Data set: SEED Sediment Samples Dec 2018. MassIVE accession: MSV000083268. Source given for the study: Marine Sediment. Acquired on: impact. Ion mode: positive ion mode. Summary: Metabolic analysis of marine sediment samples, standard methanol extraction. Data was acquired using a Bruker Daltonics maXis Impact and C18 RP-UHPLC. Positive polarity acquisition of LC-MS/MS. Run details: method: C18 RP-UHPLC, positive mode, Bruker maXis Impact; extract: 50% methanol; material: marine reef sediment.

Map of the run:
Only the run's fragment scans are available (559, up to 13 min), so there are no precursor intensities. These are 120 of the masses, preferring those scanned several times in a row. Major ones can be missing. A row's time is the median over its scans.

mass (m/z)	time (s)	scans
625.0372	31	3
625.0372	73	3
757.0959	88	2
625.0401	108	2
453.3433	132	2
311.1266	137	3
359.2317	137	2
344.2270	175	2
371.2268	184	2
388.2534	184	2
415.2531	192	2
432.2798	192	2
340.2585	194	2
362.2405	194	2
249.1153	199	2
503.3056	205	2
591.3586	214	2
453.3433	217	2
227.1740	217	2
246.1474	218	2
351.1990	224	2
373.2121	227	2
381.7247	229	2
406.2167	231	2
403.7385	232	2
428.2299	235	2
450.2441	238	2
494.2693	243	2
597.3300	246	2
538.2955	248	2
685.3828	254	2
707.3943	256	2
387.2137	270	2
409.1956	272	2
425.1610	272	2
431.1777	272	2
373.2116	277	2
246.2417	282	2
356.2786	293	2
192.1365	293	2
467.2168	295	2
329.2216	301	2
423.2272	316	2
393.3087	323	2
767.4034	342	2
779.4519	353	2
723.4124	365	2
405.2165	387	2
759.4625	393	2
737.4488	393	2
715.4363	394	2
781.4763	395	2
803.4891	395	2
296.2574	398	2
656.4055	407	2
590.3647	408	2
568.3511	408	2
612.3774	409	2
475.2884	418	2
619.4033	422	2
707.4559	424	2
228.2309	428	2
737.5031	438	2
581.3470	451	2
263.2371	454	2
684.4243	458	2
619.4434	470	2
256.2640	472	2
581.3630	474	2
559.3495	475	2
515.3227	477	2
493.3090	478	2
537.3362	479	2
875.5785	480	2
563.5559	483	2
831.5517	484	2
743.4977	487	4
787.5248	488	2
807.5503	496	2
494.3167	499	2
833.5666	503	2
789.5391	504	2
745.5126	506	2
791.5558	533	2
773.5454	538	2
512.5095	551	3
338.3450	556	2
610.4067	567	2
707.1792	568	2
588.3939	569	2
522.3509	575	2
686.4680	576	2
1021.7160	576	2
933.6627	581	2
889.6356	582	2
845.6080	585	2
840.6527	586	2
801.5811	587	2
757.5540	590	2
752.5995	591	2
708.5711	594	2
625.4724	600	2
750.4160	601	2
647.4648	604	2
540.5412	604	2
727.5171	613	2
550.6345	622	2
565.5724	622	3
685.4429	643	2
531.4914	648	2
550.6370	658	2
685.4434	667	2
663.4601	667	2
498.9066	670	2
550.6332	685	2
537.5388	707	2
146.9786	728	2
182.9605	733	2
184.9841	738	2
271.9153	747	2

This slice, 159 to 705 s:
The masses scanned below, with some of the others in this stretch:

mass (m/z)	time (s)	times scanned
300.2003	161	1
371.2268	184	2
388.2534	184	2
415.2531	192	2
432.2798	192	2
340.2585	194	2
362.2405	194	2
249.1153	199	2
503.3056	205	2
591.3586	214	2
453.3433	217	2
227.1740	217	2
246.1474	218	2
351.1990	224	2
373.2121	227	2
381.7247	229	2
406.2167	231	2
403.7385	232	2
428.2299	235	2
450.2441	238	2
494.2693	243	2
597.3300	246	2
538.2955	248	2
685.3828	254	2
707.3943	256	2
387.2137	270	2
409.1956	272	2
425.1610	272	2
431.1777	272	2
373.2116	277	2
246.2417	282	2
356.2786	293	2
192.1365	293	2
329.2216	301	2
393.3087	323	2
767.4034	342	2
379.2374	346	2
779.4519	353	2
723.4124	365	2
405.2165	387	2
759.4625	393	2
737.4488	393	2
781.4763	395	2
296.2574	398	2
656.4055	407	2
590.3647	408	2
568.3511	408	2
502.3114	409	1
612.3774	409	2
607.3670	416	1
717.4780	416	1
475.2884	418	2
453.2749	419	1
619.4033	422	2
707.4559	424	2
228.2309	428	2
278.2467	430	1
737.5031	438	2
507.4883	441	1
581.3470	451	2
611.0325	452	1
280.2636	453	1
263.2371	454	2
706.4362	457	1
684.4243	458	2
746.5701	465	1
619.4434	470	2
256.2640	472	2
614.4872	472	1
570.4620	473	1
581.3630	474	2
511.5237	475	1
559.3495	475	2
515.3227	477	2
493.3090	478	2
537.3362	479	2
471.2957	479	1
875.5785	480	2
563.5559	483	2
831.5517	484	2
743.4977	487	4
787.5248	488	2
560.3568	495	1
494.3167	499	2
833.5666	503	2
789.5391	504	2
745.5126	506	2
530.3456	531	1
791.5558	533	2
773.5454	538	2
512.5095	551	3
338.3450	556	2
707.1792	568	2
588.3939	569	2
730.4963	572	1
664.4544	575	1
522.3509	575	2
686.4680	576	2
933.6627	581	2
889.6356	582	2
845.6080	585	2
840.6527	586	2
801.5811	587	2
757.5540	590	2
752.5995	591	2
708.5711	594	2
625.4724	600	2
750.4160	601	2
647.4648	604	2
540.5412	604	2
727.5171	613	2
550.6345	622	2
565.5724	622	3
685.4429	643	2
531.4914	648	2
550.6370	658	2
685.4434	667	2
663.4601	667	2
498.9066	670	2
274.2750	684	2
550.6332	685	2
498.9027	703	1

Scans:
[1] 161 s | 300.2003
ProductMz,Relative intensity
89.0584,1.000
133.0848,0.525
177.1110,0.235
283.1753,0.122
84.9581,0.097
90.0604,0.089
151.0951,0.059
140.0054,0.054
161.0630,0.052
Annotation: Best ion formula, uncertain: C12H30NO7+. A better scan would help confirm this.

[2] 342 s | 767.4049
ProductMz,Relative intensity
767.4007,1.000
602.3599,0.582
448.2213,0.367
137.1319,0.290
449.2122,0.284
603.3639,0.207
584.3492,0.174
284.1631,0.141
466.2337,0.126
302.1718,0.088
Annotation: Likely formula C44H54N4O8 ([M+H]+, ion C44H55N4O8+).
Assigned peaks:
  767.4007 C44H55N4O8+ precursor
  466.2337 C26H32N3O5+
  449.2122 C31H29O3+
  448.2213 C26H30N3O4+
  137.1319 C10H17+

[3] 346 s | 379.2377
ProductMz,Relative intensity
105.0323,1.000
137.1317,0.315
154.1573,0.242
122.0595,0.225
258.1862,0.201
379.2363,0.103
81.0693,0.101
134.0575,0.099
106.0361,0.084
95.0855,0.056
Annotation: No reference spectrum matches. No formula scored well. Low-mass fragments fit 137.1317 C10H17+, 122.0595 C7H8NO+, 95.0855 C7H11+, 81.0693 C6H9+.

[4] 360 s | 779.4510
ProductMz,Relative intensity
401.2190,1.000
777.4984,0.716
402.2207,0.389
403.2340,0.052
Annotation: Best ion formula, uncertain: C48H60N4NaO4+. This ion alone may not settle the call.

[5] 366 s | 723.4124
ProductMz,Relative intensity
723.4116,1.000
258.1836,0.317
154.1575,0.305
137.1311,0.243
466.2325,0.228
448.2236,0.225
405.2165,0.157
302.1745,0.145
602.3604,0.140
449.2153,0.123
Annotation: Likely formula C43H54N4O6 ([M+H]+, ion C43H55N4O6+).
Assigned peaks:
  723.4116 C43H55N4O6+ precursor
  466.2325 C26H32N3O5+
  448.2236 C26H30N3O4+
  405.2165 C25H29N2O3+
  302.1745 C18H24NO3+
  258.1836 C15H22N4+•

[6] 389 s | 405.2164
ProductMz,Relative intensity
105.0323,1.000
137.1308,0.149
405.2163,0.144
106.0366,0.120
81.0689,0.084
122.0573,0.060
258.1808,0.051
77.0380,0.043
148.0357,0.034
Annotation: Best ion formula, uncertain: C25H29N2O3+. A better scan would help confirm this.

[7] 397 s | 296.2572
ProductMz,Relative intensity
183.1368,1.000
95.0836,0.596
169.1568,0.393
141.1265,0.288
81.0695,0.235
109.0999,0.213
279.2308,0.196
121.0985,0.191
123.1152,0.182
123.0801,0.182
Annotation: Best ion formula, uncertain: C18H34NO2+. A better scan would help confirm this.

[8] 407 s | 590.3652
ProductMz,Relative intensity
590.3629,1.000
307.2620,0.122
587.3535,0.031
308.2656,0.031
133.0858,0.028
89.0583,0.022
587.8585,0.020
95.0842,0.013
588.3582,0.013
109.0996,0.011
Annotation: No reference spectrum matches. No formula scored well. Low-mass fragments fit 133.0858 C6H13O3+. Often a marker: 133.0858 (polyethylene glycol unit); isomers are possible.

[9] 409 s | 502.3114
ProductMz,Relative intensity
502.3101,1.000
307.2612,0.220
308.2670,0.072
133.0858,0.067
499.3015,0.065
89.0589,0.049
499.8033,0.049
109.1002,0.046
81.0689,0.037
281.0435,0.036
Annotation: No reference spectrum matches. No formula scored well. Low-mass fragments fit 133.0858 C6H13O3+. Often a marker: 133.0858 (polyethylene glycol unit); isomers are possible.

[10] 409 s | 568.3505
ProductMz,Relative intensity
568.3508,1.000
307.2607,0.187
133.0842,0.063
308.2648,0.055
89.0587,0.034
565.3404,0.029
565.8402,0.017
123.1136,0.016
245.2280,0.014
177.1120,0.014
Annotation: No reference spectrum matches. No formula scored well.

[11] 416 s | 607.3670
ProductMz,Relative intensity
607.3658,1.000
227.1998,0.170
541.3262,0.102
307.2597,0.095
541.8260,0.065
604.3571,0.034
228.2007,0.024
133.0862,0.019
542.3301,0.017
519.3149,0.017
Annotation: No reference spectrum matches. No formula scored well. Low-mass fragments fit 133.0862 C6H13O3+.

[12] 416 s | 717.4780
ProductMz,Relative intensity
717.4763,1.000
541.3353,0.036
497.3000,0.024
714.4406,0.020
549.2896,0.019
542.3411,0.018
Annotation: Best ion formula, uncertain: C44H66N2O4P+. A better scan would help confirm this.

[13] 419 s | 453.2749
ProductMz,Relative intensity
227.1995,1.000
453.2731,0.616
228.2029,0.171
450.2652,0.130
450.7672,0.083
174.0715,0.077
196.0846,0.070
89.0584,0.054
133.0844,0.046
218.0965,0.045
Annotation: Tentatively Repaglinide, CCOc1cc(CC(=O)NC(CC(C)C)c2ccccc2N2CCCCC2)ccc1C(=O)O (C27H36N2O4, [M+H]+). A better scan would help confirm this.
Possible structures for C27H36N2O4 [M+H]+ (probability):
  Repaglinide, CCOc1cc(CC(=O)NC(CC(C)C)c2ccccc2N2CCCCC2)ccc1C(=O)O (0.56)
  something else (0.44)
Assigned peaks:
  227.1995 C14H27O2+
  218.0965 C16H12N+

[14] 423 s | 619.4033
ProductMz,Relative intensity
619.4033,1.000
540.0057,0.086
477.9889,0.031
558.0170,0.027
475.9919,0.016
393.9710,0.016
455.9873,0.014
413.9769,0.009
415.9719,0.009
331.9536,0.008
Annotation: Best ion formula, uncertain: C30H60NaO11+.

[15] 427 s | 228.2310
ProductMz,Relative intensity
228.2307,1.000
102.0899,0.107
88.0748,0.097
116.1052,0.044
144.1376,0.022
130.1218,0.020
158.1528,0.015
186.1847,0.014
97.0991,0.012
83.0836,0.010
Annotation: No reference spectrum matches. No formula scored well. Precursor loses C3H6 to 186.1847.

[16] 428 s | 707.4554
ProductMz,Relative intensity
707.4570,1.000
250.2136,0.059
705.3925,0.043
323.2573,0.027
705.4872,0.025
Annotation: Best ion formula, uncertain: C34H68NaO13+. A better scan would help confirm this.

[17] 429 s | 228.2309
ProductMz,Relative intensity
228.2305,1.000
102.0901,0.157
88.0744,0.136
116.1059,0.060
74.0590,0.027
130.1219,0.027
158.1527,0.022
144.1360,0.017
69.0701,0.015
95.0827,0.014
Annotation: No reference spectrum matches. No formula scored well. Low-mass fragments fit 69.0701 C5H9+.

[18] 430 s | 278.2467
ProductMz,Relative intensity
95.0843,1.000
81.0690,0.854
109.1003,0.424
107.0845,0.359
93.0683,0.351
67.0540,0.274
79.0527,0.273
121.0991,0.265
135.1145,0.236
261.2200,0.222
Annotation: Best ion formula, uncertain: C18H32NO+. A better scan would help confirm this.

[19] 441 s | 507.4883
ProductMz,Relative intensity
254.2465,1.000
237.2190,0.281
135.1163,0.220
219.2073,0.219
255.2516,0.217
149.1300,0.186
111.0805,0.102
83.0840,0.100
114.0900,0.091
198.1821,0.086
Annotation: Ion formula C32H63N2O2+; adduct and structure open. This ion alone may not settle the call.

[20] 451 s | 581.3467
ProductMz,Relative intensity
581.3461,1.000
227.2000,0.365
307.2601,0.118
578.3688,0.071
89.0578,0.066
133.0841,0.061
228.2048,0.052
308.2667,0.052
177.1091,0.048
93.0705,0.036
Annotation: Best ion formula, uncertain: C33H50NaO7+. A better scan would help confirm this.
Assigned peaks:
  581.3461 C33H50NaO7+ precursor
  307.2601 C18H36NaO2+
  227.2000 C14H27O2+
  93.0705 C7H9+

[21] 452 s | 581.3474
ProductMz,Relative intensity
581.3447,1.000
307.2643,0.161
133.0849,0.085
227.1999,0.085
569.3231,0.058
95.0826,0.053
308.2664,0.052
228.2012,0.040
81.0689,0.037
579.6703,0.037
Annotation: Best ion formula, uncertain: C33H50NaO7+. A better scan would help confirm this.

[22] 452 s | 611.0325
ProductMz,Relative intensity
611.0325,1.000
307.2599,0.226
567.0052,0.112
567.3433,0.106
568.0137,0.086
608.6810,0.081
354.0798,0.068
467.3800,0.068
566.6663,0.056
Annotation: Likely inorganic or metal-containing ion. A better scan would help confirm this.

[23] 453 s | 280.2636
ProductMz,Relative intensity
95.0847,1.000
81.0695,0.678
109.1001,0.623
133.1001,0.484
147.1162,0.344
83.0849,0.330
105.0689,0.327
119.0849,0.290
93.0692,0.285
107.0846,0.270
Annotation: A weak lead: FA 18:2 amide, C18H33NO, [M+H]+.
Assigned peaks:
  147.1162 C11H15+
  133.1001 C10H13+
  119.0849 C9H11+
  109.1001 C8H13+
  107.0846 C8H11+
  105.0689 C8H9+
  95.0847 C7H11+
  93.0692 C7H9+
  83.0849 C6H11+
  81.0695 C6H9+

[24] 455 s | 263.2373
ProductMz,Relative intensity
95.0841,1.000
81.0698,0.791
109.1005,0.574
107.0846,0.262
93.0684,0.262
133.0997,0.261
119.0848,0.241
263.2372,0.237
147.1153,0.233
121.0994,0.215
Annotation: Comes out with scan 23, and the two masses fit one molecule, C18H33NO, as [M+H]+ there and [M+H-NH3]+ here. That would make the ion C18H31O+.
Assigned peaks:
  263.2372 C18H31O+ precursor
  119.0848 C9H11+
  109.1005 C8H13+
  107.0846 C8H11+
  81.0698 C6H9+

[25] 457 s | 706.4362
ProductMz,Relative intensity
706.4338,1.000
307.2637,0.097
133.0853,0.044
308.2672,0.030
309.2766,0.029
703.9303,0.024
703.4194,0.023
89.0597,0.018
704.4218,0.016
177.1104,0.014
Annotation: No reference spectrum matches. No formula scored well. Low-mass fragments fit 89.0597 C4H9O2+. Often a marker: 89.0597 (polyethylene glycol unit); isomers are possible.

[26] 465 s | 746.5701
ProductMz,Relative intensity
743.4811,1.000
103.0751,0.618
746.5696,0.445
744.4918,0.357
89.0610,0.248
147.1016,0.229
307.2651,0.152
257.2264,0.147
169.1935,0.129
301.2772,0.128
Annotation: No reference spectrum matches. No formula scored well. Low-mass fragments fit 147.1016 C7H15O3+, 103.0751 C5H11O2+.

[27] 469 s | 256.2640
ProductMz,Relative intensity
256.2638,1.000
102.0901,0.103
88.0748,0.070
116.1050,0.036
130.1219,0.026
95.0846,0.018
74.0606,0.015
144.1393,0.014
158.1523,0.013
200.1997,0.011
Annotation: Ion formula C16H34NO+; adduct and structure open. A better scan would help confirm this.

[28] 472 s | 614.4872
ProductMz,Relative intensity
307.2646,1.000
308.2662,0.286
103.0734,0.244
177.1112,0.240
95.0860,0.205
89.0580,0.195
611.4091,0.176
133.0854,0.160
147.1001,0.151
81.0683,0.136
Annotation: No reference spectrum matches. No formula scored well. Low-mass fragments fit 133.0854 C6H13O3+, 95.0860 C7H11+. Often a marker: 133.0854 (polyethylene glycol unit); isomers are possible.

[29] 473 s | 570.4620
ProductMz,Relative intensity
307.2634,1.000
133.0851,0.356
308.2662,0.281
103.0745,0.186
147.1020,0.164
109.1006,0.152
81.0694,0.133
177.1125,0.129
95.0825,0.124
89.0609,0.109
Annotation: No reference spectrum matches. No formula scored well. Low-mass fragments fit 109.1006 C8H13+, 81.0694 C6H9+.

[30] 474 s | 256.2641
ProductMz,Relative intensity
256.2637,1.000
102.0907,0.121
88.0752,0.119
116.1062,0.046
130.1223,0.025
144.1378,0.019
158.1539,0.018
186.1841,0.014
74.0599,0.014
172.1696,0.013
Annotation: Likely Palmitamide, CCCCCCCCCCCCCCCC(N)=O or a close isomer (C16H33NO, [M+H]+). Class: Fatty Acyls.
Assigned peaks:
  256.2637 C16H34NO+ precursor
  186.1841 C11H24NO+
  172.1696 C10H22NO+
  158.1539 C9H20NO+
  144.1378 C8H18NO+
  130.1223 C7H16NO+
  116.1062 C6H14NO+
  102.0907 C5H12NO+
  88.0752 C4H10NO+
  74.0599 C3H8NO+

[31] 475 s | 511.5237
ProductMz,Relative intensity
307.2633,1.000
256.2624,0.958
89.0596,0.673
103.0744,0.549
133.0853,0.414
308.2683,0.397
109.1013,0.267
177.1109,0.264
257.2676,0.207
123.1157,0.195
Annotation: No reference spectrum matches. No formula scored well. Low-mass fragments fit 109.1013 C8H13+, 89.0596 C4H9O2+. Often a marker: 89.0596 (polyethylene glycol unit); isomers are possible.

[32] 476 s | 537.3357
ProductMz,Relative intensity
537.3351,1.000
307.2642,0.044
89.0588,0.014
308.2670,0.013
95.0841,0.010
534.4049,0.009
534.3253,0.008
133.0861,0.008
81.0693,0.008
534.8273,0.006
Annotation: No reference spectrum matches. No formula scored well. Low-mass fragments fit 133.0861 C6H13O3+, 81.0693 C6H9+. Often a marker: 133.0861 (polyethylene glycol unit); isomers are possible.

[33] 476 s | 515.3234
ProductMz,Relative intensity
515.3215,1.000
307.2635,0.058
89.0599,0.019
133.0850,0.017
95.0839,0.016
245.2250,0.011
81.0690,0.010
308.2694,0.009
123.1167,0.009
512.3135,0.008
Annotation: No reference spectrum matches. No formula scored well. Low-mass fragments fit 123.1167 C9H15+, 89.0599 C4H9O2+. Often a marker: 89.0599 (polyethylene glycol unit); isomers are possible.

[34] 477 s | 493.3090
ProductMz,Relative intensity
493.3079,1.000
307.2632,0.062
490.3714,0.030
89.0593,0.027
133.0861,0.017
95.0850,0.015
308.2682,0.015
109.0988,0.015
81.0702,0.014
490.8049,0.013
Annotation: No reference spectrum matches. No formula scored well. Low-mass fragments fit 133.0861 C6H13O3+, 95.0850 C7H11+, 89.0593 C4H9O2+, 81.0702 C6H9+. Often a marker: 133.0861 (polyethylene glycol unit), 89.0593 (polyethylene glycol unit); isomers are possible.

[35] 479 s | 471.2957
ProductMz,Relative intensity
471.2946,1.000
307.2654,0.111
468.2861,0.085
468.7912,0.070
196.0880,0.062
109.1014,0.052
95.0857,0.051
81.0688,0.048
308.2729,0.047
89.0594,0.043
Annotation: Best ion formula, uncertain: C25H43O8+. A better scan would help confirm this.

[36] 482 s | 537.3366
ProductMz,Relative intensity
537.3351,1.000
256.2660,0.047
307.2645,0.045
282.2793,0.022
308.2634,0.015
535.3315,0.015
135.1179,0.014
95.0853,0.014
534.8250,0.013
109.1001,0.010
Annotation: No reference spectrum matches. No formula scored well. Low-mass fragments fit 95.0853 C7H11+.

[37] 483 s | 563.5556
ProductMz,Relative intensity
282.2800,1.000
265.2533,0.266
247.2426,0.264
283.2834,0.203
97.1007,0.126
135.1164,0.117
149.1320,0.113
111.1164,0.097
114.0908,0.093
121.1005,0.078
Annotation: Possibly a dimer of the ion at 282.2800. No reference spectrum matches. No formula scored well. Low-mass fragments fit 149.1320 C11H17+, 135.1164 C10H15+, 121.1005 C9H13+, 114.0908 C6H12NO+, 111.1164 C8H15+, 97.1007 C7H13+.

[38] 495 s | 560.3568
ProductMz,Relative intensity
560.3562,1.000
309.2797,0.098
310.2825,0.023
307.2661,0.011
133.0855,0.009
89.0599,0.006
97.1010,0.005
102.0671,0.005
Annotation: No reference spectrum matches. No formula scored well. Low-mass fragments fit 133.0855 C6H13O3+, 97.1010 C7H13+, 89.0599 C4H9O2+.

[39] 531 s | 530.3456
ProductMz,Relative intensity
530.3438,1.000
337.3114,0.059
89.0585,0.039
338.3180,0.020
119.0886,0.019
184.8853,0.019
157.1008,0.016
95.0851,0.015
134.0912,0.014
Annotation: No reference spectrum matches. No formula scored well. Low-mass fragments fit 157.1008 C12H13+, 95.0851 C7H11+.

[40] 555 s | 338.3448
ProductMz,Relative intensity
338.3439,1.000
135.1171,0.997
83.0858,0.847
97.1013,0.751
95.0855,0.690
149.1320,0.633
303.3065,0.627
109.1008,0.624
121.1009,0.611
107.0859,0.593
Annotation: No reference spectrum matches. No formula scored well. Precursor loses H2O + NH3 to 303.3065. Low-mass fragments fit 135.1171 C10H15+, 121.1009 C9H13+, 109.1008 C8H13+, 107.0859 C8H11+, 97.1013 C7H13+, 95.0855 C7H11+, 83.0858 C6H11+.

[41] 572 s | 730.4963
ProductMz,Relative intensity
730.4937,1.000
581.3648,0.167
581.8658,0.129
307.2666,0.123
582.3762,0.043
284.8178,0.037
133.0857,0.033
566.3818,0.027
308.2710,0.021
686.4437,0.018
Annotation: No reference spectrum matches. No formula scored well. Low-mass fragments fit 133.0857 C6H13O3+. Often a marker: 133.0857 (polyethylene glycol unit); isomers are possible.

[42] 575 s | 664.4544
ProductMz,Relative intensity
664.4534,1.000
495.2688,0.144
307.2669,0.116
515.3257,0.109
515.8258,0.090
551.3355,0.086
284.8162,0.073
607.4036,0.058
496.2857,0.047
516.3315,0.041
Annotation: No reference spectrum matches. No formula scored well.

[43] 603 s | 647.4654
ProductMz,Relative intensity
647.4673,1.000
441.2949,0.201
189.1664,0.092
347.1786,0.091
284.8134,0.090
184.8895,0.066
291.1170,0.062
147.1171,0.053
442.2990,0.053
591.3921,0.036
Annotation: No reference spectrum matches. Ranked ion formulas (unconfirmed): C34H67N2O7S+, score 0.14. Low-mass fragments fit 147.1171 C11H15+.

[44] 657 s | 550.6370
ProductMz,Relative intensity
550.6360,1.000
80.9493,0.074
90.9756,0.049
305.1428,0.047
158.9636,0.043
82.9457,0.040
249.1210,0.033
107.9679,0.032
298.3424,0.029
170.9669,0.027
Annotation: Likely inorganic or metal-containing ion.

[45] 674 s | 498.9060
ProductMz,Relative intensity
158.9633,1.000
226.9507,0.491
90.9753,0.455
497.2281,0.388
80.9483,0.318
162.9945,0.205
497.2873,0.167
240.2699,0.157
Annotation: Likely inorganic or metal-containing ion.

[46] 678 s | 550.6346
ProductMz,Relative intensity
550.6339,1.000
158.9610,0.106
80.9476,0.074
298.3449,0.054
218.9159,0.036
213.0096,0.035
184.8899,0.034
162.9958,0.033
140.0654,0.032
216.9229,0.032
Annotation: Likely inorganic or metal-containing ion. A better scan would help confirm this.

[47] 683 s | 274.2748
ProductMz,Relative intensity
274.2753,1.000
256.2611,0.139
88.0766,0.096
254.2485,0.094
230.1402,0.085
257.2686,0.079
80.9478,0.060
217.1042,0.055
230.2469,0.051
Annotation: Best ion formula, uncertain: C16H36NO2+.

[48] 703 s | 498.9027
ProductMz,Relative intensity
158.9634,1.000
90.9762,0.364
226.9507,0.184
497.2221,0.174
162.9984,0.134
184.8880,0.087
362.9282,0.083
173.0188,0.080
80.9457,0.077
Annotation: Likely salt cluster ion.

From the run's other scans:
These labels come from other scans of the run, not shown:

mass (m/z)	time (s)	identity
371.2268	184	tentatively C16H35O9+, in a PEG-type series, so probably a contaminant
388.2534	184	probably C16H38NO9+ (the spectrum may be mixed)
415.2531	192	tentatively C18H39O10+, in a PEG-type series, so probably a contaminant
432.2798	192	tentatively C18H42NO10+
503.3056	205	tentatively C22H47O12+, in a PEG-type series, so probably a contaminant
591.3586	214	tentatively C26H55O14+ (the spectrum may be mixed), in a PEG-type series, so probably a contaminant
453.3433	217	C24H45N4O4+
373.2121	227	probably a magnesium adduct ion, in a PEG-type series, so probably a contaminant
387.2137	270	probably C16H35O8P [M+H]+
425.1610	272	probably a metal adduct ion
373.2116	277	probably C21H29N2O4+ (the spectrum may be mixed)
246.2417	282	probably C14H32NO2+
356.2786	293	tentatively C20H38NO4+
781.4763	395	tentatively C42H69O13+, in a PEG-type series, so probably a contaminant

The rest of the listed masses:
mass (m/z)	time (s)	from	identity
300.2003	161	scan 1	tentatively C12H30NO7+
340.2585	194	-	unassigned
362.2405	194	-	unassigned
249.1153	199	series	probably an ethoxylated polymer, in a series 44.026 Da apart in neutral mass
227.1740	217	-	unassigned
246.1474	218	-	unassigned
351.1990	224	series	probably an ethoxylated polymer, in a series 44.026 Da apart in neutral mass
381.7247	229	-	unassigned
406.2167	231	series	probably an ethoxylated polymer, in a series 44.026 Da apart in neutral mass
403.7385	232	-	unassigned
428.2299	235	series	probably an ethoxylated polymer, in a series 44.026 Da apart in neutral mass
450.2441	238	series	probably an ethoxylated polymer, in a series 44.026 Da apart in neutral mass
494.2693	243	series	probably an ethoxylated polymer, in a series 44.026 Da apart in neutral mass
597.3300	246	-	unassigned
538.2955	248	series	probably an ethoxylated polymer, in a series 44.026 Da apart in neutral mass
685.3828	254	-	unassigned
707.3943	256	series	probably an ethoxylated polymer, in a series 44.026 Da apart in neutral mass
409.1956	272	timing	probably [M+Na]+ of the molecule that gives 387.2137 (C16H35O8P)
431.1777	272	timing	probably [M+2Na-H]+ of the molecule that gives 387.2137 (C16H35O8P)
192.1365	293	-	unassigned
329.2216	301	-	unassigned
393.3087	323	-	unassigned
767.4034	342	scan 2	probably C44H54N4O8 [M+H]+
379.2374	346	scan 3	unassigned
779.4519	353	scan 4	tentatively C48H60N4NaO4+
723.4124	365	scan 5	probably C43H54N4O6 [M+H]+
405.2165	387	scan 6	tentatively C25H29N2O3+
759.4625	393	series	probably an ethoxylated polymer, in a series 44.026 Da apart in neutral mass
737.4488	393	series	probably an ethoxylated polymer, in a series 44.026 Da apart in neutral mass
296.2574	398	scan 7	tentatively C18H34NO2+
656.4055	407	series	probably an ethoxylated polymer, in a series 44.026 Da apart in neutral mass
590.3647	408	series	probably an ethoxylated polymer, in a series 44.026 Da apart in neutral mass
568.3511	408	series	probably an ethoxylated polymer, in a series 44.026 Da apart in neutral mass
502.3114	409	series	probably an ethoxylated polymer, in a series 44.026 Da apart in neutral mass
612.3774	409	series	probably an ethoxylated polymer, in a series 44.026 Da apart in neutral mass
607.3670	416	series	probably an ethoxylated polymer, in a series 44.026 Da apart in neutral mass
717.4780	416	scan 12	tentatively C44H66N2O4P+
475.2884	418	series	probably an ethoxylated polymer, in a series 44.026 Da apart in neutral mass
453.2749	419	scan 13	tentatively Repaglinide, C27H36N2O4 [M+H]+
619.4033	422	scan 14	tentatively C30H60NaO11+, in a PEG-type series, so probably a contaminant
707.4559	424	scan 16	tentatively C34H68NaO13+, in a PEG-type series, so probably a contaminant
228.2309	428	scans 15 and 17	unassigned
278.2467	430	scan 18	tentatively C18H32NO+
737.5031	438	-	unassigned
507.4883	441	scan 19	probably C32H63N2O2+
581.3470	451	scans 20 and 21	tentatively C33H50NaO7+
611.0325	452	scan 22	probably an inorganic or metal-containing ion
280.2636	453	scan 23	tentatively FA 18:2 amide, C18H33NO [M+H]+
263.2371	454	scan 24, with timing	probably [M+H-NH3]+ of the molecule that gives 280.2636 (tentatively FA 18:2 amide)
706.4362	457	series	probably an ethoxylated polymer, in a series 44.026 Da apart in neutral mass
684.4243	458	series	probably an ethoxylated polymer, in a series 44.026 Da apart in neutral mass
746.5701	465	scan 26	unassigned
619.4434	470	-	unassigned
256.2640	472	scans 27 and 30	likely Palmitamide or an isomer, C16H33NO [M+H]+, usually a lab contaminant
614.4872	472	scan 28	unassigned
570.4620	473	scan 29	unassigned
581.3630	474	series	probably an ethoxylated polymer, in a series 44.026 Da apart in neutral mass
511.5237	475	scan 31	unassigned
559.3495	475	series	probably an ethoxylated polymer, in a series 44.026 Da apart in neutral mass
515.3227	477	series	probably an ethoxylated polymer, in a series 44.026 Da apart in neutral mass
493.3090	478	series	probably an ethoxylated polymer, in a series 44.026 Da apart in neutral mass
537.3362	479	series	probably an ethoxylated polymer, in a series 44.026 Da apart in neutral mass
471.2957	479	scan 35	tentatively C25H43O8+, in a PEG-type series, so probably a contaminant
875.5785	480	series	probably an ethoxylated polymer, in a series 44.026 Da apart in neutral mass
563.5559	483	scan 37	unassigned
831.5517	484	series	probably an ethoxylated polymer, in a series 44.026 Da apart in neutral mass
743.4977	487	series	probably an ethoxylated polymer, in a series 44.026 Da apart in neutral mass
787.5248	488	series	probably an ethoxylated polymer, in a series 44.026 Da apart in neutral mass
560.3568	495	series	probably an ethoxylated polymer, in a series 44.026 Da apart in neutral mass
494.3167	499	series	probably an ethoxylated polymer, in a series 44.026 Da apart in neutral mass
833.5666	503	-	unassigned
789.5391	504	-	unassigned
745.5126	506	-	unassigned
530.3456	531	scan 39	unassigned
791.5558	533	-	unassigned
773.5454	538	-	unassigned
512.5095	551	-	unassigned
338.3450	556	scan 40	unassigned
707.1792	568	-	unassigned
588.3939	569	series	probably an ethoxylated polymer, in a series 44.026 Da apart in neutral mass
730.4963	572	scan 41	unassigned
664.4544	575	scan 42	unassigned
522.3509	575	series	probably an ethoxylated polymer, in a series 44.026 Da apart in neutral mass
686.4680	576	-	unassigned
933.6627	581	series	probably an ethoxylated polymer, in a series 44.026 Da apart in neutral mass
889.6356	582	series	probably an ethoxylated polymer, in a series 44.026 Da apart in neutral mass
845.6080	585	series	probably an ethoxylated polymer, in a series 44.026 Da apart in neutral mass
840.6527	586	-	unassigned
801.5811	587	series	probably an ethoxylated polymer, in a series 44.026 Da apart in neutral mass
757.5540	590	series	probably an ethoxylated polymer, in a series 44.026 Da apart in neutral mass
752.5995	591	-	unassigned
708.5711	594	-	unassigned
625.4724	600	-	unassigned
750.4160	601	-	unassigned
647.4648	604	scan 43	unassigned
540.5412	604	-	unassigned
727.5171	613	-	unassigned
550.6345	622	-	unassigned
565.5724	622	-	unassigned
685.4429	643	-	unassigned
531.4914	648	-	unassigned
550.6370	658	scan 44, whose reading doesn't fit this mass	unassigned
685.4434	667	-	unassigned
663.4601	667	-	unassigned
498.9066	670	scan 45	probably an inorganic or metal-containing ion
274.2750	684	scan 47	tentatively C16H36NO2+
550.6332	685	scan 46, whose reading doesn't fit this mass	unassigned
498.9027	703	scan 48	probably a salt cluster ion

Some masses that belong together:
- At 270 s, 3 masses probably come from one molecule, C16H35O8P: 387.2137 [M+H]+, 409.1956 [M+Na]+ and 431.1777 [M+2Na-H]+.
- At 453 s, 2 masses probably come from one molecule, tentatively FA 18:2 amide (C18H33NO): 280.2636 [M+H]+ and 263.2371 [M+H-NH3]+.